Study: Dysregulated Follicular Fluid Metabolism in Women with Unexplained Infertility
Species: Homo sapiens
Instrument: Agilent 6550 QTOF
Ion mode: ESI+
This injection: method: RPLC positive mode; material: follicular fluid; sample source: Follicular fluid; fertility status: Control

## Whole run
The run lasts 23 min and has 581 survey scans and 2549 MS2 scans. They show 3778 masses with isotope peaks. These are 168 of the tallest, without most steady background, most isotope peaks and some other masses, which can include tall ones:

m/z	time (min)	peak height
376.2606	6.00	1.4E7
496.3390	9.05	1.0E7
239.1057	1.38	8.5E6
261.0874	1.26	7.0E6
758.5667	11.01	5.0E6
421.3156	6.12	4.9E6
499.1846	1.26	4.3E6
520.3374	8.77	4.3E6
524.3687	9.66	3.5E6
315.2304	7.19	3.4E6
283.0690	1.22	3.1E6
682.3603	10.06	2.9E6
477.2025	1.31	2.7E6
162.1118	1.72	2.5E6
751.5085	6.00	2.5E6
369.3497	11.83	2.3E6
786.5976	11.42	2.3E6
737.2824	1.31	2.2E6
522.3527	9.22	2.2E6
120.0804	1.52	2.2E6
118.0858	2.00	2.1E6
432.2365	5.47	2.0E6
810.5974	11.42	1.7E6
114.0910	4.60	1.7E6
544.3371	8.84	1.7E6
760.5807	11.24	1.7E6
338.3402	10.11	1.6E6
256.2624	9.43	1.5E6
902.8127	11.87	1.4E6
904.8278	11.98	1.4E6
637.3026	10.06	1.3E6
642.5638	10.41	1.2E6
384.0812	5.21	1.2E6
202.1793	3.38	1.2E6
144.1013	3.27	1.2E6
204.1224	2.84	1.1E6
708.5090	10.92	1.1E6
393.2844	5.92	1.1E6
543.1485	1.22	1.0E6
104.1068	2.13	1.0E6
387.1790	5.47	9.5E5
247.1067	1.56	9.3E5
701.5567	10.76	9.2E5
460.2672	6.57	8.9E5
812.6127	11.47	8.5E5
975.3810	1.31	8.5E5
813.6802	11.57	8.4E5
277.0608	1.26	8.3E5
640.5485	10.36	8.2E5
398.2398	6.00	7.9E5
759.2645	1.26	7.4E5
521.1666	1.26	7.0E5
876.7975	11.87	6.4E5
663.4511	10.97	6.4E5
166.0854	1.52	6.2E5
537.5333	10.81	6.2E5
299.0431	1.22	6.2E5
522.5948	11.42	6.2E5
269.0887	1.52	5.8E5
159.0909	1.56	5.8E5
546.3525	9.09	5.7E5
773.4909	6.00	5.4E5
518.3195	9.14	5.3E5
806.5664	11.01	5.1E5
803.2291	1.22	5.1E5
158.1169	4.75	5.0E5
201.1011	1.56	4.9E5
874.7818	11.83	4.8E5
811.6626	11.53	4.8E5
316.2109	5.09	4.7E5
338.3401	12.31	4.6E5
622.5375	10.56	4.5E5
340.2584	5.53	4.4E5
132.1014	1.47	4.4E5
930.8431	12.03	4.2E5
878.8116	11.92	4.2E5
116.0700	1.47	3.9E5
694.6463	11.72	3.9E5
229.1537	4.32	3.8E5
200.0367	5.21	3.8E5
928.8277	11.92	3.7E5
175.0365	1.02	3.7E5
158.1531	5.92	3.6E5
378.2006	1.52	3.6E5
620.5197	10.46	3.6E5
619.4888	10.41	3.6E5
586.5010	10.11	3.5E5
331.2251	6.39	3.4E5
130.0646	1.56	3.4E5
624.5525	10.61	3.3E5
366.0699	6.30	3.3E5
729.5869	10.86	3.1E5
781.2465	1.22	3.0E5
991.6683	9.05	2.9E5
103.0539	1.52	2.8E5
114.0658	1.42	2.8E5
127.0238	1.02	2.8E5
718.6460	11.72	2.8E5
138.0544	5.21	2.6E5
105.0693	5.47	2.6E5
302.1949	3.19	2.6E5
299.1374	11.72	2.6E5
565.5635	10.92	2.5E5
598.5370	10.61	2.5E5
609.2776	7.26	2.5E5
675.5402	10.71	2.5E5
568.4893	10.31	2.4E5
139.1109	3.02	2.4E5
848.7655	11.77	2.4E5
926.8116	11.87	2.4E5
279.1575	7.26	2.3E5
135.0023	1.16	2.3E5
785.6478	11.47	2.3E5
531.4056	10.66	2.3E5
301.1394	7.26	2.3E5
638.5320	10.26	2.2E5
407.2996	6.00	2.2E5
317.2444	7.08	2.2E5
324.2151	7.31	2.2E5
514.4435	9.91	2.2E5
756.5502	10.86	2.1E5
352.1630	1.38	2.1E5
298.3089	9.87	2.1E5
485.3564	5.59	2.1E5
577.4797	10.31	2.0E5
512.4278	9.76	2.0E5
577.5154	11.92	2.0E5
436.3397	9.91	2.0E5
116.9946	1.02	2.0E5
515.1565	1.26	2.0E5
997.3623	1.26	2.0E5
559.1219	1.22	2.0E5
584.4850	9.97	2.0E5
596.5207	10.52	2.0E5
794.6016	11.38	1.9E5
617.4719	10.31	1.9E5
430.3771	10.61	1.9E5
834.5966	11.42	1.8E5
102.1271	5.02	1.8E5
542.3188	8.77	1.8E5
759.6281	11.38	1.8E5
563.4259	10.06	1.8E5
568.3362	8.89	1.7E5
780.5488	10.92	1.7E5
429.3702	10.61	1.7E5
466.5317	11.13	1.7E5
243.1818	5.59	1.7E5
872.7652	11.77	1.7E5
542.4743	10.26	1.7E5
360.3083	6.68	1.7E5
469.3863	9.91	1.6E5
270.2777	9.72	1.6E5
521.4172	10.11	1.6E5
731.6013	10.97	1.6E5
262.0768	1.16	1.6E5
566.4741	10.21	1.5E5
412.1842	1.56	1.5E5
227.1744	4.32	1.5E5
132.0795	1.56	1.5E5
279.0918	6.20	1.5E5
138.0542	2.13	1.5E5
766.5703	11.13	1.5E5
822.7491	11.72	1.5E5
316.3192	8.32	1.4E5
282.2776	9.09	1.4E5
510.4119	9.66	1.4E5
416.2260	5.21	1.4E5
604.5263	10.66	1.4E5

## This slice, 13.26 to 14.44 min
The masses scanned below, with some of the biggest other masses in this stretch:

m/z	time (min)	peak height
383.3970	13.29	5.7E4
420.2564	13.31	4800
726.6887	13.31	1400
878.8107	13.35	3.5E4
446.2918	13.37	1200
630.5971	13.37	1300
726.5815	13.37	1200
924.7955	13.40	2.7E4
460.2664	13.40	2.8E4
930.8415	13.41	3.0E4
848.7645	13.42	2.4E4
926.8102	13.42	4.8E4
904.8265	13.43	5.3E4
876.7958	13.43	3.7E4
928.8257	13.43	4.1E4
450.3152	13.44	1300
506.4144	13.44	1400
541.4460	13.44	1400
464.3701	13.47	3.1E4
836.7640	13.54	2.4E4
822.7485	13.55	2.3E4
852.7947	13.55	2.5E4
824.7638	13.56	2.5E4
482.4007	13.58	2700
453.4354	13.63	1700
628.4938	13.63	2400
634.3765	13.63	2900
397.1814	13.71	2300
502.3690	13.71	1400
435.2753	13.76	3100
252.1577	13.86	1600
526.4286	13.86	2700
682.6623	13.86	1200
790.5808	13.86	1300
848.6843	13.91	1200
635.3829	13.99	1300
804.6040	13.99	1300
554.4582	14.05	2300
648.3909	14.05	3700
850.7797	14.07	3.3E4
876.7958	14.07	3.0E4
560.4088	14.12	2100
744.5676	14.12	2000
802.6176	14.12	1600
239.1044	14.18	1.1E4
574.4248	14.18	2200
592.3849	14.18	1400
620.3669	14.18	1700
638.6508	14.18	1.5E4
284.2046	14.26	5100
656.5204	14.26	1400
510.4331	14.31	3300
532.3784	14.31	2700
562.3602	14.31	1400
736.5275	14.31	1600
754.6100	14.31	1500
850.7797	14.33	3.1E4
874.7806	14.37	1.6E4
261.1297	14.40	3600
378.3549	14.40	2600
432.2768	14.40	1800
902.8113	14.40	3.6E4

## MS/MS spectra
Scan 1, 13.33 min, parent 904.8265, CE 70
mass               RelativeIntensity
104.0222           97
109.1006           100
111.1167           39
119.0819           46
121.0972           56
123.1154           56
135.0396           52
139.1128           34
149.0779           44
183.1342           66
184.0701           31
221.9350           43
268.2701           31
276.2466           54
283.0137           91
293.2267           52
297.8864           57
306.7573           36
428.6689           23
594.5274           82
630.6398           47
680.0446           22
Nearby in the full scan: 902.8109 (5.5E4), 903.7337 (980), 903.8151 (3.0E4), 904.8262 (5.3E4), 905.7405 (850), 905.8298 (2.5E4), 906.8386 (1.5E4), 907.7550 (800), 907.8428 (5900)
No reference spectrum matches. No confident formula. Small ions: 123.1154 C9H15+, 109.1006 C8H13+.

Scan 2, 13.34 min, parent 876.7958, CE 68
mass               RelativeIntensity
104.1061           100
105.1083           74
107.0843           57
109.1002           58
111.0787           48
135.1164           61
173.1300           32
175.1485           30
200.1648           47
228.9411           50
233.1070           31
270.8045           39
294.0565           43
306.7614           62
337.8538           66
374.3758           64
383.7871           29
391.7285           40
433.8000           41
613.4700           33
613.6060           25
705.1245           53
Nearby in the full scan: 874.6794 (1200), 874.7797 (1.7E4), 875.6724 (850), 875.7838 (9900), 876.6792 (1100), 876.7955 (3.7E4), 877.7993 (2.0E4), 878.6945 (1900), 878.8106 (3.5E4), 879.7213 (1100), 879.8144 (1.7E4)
Fragment formulas: 374.3758 C26H48N+, 135.1164 C10H15+, 111.0787 C7H11O+, 109.1002 C8H13+, 107.0843 C8H11+. Best ion formula, uncertain: C55H106NO6+. Some main peaks are unassigned, so the spectrum may be mixed.

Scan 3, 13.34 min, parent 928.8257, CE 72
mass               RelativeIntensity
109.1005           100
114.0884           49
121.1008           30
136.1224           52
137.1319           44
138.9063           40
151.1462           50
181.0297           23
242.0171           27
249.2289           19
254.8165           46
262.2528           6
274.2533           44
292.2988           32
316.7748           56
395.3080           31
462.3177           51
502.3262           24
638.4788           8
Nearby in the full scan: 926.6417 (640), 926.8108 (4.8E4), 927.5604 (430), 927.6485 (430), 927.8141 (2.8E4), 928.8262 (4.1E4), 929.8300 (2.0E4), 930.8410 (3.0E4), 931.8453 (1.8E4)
Peaks explained: 462.3177 C27H44NO5+, 151.1462 C11H19+, 137.1319 C10H17+, 109.1005 C8H13+. Best ion formula, uncertain: C59H110NO6+.

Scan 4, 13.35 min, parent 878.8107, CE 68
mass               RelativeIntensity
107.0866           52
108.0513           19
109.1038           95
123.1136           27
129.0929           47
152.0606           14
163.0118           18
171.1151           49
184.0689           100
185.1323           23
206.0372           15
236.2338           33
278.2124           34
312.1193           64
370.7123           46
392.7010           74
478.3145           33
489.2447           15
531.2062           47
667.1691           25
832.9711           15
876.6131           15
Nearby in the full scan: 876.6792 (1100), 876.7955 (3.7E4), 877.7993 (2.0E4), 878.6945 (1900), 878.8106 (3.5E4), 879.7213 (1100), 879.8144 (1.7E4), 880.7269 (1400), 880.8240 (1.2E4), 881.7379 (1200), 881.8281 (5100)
Best ion formula, uncertain: C55H108NO6+. Some main peaks are unassigned, so the spectrum may be mixed.

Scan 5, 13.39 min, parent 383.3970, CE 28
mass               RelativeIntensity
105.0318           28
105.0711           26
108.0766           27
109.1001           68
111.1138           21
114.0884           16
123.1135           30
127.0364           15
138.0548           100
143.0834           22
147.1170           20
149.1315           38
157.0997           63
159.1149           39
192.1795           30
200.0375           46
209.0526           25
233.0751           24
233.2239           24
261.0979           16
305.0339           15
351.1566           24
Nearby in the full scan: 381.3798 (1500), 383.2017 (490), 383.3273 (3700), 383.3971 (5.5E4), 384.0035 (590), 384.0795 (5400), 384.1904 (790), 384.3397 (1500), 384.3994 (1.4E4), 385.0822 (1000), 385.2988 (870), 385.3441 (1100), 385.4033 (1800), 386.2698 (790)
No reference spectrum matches. No confident formula. Small ions: 157.0997 C12H13+, 149.1315 C11H17+, 109.1001 C8H13+.

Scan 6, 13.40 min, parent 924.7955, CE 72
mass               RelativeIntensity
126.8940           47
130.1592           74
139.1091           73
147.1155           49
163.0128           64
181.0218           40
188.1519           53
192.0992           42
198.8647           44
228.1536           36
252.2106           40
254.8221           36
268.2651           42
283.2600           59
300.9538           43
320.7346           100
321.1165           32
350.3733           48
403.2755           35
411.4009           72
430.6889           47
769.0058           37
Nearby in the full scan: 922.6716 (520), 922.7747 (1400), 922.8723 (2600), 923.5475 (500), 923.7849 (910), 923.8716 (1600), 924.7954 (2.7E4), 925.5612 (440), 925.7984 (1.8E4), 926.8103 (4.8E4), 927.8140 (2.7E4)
Best ion formula, uncertain: C59H106NO6+. A better scan would help confirm this. Some main peaks are unassigned, so the spectrum may be mixed.

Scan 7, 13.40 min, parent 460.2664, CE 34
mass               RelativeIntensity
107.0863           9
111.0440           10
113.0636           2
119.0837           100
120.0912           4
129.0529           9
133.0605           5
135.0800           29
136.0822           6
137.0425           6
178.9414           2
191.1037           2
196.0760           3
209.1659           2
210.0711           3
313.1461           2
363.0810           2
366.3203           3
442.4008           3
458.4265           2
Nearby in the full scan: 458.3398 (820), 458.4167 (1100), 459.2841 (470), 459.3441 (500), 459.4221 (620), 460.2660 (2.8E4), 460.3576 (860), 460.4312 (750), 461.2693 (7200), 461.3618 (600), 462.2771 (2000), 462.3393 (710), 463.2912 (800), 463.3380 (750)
The ion is C26H38NO6+. A better scan would help confirm this.

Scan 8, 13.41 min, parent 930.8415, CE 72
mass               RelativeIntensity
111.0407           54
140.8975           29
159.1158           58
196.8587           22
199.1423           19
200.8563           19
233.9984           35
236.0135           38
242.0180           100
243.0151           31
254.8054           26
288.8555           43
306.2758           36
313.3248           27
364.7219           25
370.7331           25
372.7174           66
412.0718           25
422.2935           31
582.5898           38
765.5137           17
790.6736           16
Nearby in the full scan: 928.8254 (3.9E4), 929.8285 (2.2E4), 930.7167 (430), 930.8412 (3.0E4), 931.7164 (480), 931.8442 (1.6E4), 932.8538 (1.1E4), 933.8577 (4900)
Peaks explained: 306.2758 C20H36NO+, 159.1158 C12H15+. Best ion formula, uncertain: C59H112NO6+. Some main peaks are unassigned, so the spectrum may be mixed.

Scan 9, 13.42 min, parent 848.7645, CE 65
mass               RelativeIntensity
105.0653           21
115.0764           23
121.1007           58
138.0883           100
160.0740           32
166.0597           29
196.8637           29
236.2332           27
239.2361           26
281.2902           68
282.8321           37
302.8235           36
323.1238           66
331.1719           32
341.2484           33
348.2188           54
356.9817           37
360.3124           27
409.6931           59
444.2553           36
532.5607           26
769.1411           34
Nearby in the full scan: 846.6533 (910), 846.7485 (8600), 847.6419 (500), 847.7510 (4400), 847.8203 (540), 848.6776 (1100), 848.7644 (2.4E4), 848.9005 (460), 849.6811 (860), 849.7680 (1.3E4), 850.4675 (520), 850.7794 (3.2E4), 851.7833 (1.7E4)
Assigned ions: 160.0740 C10H10NO+, 121.1007 C9H13+. Best ion formula, uncertain: C53H102NO6+. Some main peaks are unassigned, so the spectrum may be mixed.

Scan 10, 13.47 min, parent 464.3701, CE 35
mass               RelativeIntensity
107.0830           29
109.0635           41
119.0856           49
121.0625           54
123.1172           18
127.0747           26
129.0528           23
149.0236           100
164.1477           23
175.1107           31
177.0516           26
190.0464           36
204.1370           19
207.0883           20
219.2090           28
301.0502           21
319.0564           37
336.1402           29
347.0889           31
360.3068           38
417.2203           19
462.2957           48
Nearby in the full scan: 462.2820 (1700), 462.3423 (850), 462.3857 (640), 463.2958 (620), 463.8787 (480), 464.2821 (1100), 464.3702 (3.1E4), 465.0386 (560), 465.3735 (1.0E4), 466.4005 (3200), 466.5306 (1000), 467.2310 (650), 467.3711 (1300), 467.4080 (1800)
Best ion formula, uncertain: C28H50NO4+. A better scan would help confirm this. Some main peaks are unassigned, so the spectrum may be mixed.

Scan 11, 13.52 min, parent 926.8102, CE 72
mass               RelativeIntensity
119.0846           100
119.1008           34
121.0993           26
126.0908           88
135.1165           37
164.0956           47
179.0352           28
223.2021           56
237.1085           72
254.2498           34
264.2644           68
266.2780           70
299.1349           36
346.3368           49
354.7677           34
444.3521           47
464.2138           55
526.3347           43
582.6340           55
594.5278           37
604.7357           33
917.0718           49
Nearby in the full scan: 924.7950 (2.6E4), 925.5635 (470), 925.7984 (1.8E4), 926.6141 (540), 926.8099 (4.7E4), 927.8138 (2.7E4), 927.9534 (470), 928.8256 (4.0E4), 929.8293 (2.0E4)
The ion is C59H108NO6+. A better scan would help confirm this. Some main peaks are unassigned, so the spectrum may be mixed.

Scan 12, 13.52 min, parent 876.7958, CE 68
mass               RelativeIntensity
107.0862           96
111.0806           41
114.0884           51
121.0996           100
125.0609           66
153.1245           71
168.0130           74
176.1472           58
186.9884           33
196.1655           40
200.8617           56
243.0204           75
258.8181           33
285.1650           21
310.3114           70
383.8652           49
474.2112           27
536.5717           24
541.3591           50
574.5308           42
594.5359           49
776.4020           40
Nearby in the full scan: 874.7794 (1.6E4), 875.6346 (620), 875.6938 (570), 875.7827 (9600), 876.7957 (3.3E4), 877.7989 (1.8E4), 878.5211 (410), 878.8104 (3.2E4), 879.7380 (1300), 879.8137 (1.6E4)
Best ion formula, uncertain: C55H106NO6+. A better scan would help confirm this. Some main peaks are unassigned, so the spectrum may be mixed.

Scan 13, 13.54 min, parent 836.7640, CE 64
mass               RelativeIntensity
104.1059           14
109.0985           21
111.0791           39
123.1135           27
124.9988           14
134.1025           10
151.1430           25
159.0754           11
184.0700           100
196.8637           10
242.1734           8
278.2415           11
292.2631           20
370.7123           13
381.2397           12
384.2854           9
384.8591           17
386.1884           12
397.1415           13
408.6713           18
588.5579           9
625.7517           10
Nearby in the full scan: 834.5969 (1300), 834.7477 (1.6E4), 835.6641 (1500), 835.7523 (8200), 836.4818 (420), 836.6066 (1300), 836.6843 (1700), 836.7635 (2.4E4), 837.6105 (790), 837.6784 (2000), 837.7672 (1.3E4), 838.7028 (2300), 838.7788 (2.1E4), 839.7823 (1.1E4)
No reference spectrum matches. No confident formula. Small ions: 159.0754 C6H11N2O3+, 111.0791 C7H11O+, 104.1059 C5H14NO+.

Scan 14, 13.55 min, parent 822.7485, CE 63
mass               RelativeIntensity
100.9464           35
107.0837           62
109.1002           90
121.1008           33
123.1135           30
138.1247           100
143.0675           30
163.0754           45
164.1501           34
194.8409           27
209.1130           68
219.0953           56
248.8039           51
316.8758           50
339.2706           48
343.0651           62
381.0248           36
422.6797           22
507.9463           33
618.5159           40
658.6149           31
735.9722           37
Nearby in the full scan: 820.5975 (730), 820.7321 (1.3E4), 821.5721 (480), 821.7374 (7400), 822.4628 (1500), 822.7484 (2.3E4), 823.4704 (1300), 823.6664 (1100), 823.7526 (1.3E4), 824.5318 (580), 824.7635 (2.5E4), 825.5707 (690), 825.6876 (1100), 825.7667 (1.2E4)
Best ion formula, uncertain: C51H100NO6+. A better scan would help confirm this. Some main peaks are unassigned, so the spectrum may be mixed.

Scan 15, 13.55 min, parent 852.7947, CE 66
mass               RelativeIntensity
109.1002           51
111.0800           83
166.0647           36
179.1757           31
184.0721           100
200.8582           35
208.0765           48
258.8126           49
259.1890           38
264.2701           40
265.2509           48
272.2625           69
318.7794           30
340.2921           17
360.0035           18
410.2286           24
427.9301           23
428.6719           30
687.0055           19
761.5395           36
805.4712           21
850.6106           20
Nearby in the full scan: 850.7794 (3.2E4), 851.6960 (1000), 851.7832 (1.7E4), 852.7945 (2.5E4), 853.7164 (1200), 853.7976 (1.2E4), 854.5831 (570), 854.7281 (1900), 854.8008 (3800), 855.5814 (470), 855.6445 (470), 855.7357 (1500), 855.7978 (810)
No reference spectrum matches. No confident formula. Small ions: 111.0800 C7H11O+, 109.1002 C8H13+.

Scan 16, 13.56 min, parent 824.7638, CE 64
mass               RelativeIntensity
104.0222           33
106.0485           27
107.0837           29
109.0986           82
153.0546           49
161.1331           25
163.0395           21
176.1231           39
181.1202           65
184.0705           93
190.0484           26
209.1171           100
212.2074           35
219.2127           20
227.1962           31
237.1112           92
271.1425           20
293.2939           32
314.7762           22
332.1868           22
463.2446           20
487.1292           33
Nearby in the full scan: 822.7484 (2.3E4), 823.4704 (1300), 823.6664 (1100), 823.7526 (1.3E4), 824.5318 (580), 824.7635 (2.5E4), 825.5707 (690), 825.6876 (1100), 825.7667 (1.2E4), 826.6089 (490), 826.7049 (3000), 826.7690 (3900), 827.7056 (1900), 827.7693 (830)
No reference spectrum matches. No confident formula.

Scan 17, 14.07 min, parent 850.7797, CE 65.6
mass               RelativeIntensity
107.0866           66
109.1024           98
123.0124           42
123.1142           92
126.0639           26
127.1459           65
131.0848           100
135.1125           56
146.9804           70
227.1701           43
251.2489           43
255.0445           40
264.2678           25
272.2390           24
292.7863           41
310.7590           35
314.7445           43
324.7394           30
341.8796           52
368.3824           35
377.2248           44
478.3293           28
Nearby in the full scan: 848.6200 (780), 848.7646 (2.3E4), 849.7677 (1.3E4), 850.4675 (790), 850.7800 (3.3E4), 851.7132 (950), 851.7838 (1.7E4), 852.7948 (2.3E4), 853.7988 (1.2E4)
Best ion formula, uncertain: C53H104NO6+. A better scan would help confirm this. Some main peaks are unassigned, so the spectrum may be mixed.

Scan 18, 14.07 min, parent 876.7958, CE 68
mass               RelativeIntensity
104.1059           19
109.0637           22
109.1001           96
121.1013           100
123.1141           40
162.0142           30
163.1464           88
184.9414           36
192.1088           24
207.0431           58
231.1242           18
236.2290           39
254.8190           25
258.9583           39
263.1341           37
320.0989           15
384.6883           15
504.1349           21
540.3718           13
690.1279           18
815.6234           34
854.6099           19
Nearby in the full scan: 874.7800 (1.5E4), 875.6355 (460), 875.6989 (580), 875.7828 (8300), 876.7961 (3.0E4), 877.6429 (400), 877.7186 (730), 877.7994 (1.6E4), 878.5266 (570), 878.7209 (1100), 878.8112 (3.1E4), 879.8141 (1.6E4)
Fragment formulas: 163.1464 C12H19+, 109.1001 C8H13+, 109.0637 C7H9O+. Best ion formula, uncertain: C55H106NO6+.

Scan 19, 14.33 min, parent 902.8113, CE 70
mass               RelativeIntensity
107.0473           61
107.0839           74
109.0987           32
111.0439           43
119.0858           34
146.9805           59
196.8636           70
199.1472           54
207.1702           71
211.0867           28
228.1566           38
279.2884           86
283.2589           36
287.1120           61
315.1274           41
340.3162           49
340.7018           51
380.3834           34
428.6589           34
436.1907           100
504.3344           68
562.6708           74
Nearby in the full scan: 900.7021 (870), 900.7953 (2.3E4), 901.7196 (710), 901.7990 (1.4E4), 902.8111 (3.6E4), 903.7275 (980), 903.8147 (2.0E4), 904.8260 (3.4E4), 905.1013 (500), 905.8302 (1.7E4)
The ion is C57H108NO6+. A better scan would help confirm this. Some main peaks are unassigned, so the spectrum may be mixed.

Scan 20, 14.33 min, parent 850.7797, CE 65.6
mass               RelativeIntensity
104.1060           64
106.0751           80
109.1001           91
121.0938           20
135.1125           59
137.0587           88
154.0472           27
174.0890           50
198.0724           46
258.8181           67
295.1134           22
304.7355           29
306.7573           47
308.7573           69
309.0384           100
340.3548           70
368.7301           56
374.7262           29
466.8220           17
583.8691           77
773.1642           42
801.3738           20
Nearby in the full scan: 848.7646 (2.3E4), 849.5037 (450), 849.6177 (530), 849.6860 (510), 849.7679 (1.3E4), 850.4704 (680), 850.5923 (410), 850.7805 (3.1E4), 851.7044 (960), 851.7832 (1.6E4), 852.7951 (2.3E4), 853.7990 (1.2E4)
Best ion formula, uncertain: C53H104NO6+. A better scan would help confirm this. Some main peaks are unassigned, so the spectrum may be mixed.

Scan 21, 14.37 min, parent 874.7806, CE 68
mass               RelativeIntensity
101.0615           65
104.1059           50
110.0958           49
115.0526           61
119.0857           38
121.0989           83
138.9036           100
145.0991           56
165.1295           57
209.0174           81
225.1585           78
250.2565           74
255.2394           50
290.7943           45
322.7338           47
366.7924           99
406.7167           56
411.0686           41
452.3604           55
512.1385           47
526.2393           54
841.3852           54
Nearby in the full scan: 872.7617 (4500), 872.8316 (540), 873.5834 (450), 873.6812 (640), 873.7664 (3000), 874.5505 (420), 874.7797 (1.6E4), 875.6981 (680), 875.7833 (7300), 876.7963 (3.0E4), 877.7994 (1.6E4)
Fragments: 145.0991 C11H13+, 115.0526 C9H7+. Best ion formula, uncertain: C55H104NO6+. Some main peaks are unassigned, so the spectrum may be mixed.

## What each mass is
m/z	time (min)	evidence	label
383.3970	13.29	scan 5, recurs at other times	unlabelled (perhaps background, or a peak's tail)
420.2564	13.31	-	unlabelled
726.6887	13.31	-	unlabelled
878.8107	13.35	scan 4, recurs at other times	tentatively C55H108NO6+ (the spectrum may be mixed) (perhaps background, or a peak's tail)
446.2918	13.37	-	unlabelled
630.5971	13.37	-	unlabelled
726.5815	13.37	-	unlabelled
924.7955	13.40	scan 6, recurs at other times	tentatively C59H106NO6+ (the spectrum may be mixed) (perhaps background, or a peak's tail)
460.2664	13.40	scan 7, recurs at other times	probably C26H38NO6+ (perhaps background, or a peak's tail)
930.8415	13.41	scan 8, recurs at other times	tentatively C59H112NO6+ (the spectrum may be mixed) (perhaps background, or a peak's tail)
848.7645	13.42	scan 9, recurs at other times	tentatively C53H102NO6+ (the spectrum may be mixed) (perhaps background, or a peak's tail)
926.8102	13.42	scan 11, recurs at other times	probably C59H108NO6+ (the spectrum may be mixed) (perhaps background, or a peak's tail)
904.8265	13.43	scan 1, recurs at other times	unlabelled (perhaps background, or a peak's tail)
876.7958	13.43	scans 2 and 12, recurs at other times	tentatively C55H106NO6+ (the spectrum may be mixed) (perhaps background, or a peak's tail)
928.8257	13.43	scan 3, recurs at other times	tentatively C59H110NO6+ (perhaps background, or a peak's tail)
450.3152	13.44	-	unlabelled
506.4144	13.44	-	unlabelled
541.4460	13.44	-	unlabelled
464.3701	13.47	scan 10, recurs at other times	tentatively C28H50NO4+ (the spectrum may be mixed) (perhaps background, or a peak's tail)
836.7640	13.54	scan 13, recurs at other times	unlabelled (perhaps background, or a peak's tail)
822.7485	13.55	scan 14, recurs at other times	tentatively C51H100NO6+ (the spectrum may be mixed) (perhaps background, or a peak's tail)
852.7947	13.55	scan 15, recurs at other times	unlabelled (perhaps background, or a peak's tail)
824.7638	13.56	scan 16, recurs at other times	unlabelled (perhaps background, or a peak's tail)
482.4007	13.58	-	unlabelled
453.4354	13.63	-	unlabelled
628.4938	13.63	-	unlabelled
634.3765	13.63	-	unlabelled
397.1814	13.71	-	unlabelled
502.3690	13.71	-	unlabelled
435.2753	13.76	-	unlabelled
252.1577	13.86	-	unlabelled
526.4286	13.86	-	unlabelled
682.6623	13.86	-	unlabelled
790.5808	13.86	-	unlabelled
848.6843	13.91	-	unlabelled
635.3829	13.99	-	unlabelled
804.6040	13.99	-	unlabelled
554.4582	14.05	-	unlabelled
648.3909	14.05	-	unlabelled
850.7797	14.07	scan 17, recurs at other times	tentatively C53H104NO6+ (the spectrum may be mixed) (perhaps background, or a peak's tail)
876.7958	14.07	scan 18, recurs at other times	tentatively C55H106NO6+ (perhaps background, or a peak's tail)
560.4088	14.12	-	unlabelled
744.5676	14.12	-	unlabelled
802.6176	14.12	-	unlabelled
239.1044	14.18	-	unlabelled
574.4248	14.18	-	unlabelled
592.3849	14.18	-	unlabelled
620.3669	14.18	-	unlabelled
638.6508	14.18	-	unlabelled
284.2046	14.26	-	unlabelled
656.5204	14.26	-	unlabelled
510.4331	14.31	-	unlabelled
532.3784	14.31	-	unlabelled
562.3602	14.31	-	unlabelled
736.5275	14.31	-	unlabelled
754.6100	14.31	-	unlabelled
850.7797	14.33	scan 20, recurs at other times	tentatively C53H104NO6+ (the spectrum may be mixed) (perhaps background, or a peak's tail)
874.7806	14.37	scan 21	tentatively C55H104NO6+ (the spectrum may be mixed)
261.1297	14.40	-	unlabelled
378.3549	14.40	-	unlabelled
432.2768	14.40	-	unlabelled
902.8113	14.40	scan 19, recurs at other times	probably C57H108NO6+ (the spectrum may be mixed) (perhaps background, or a peak's tail)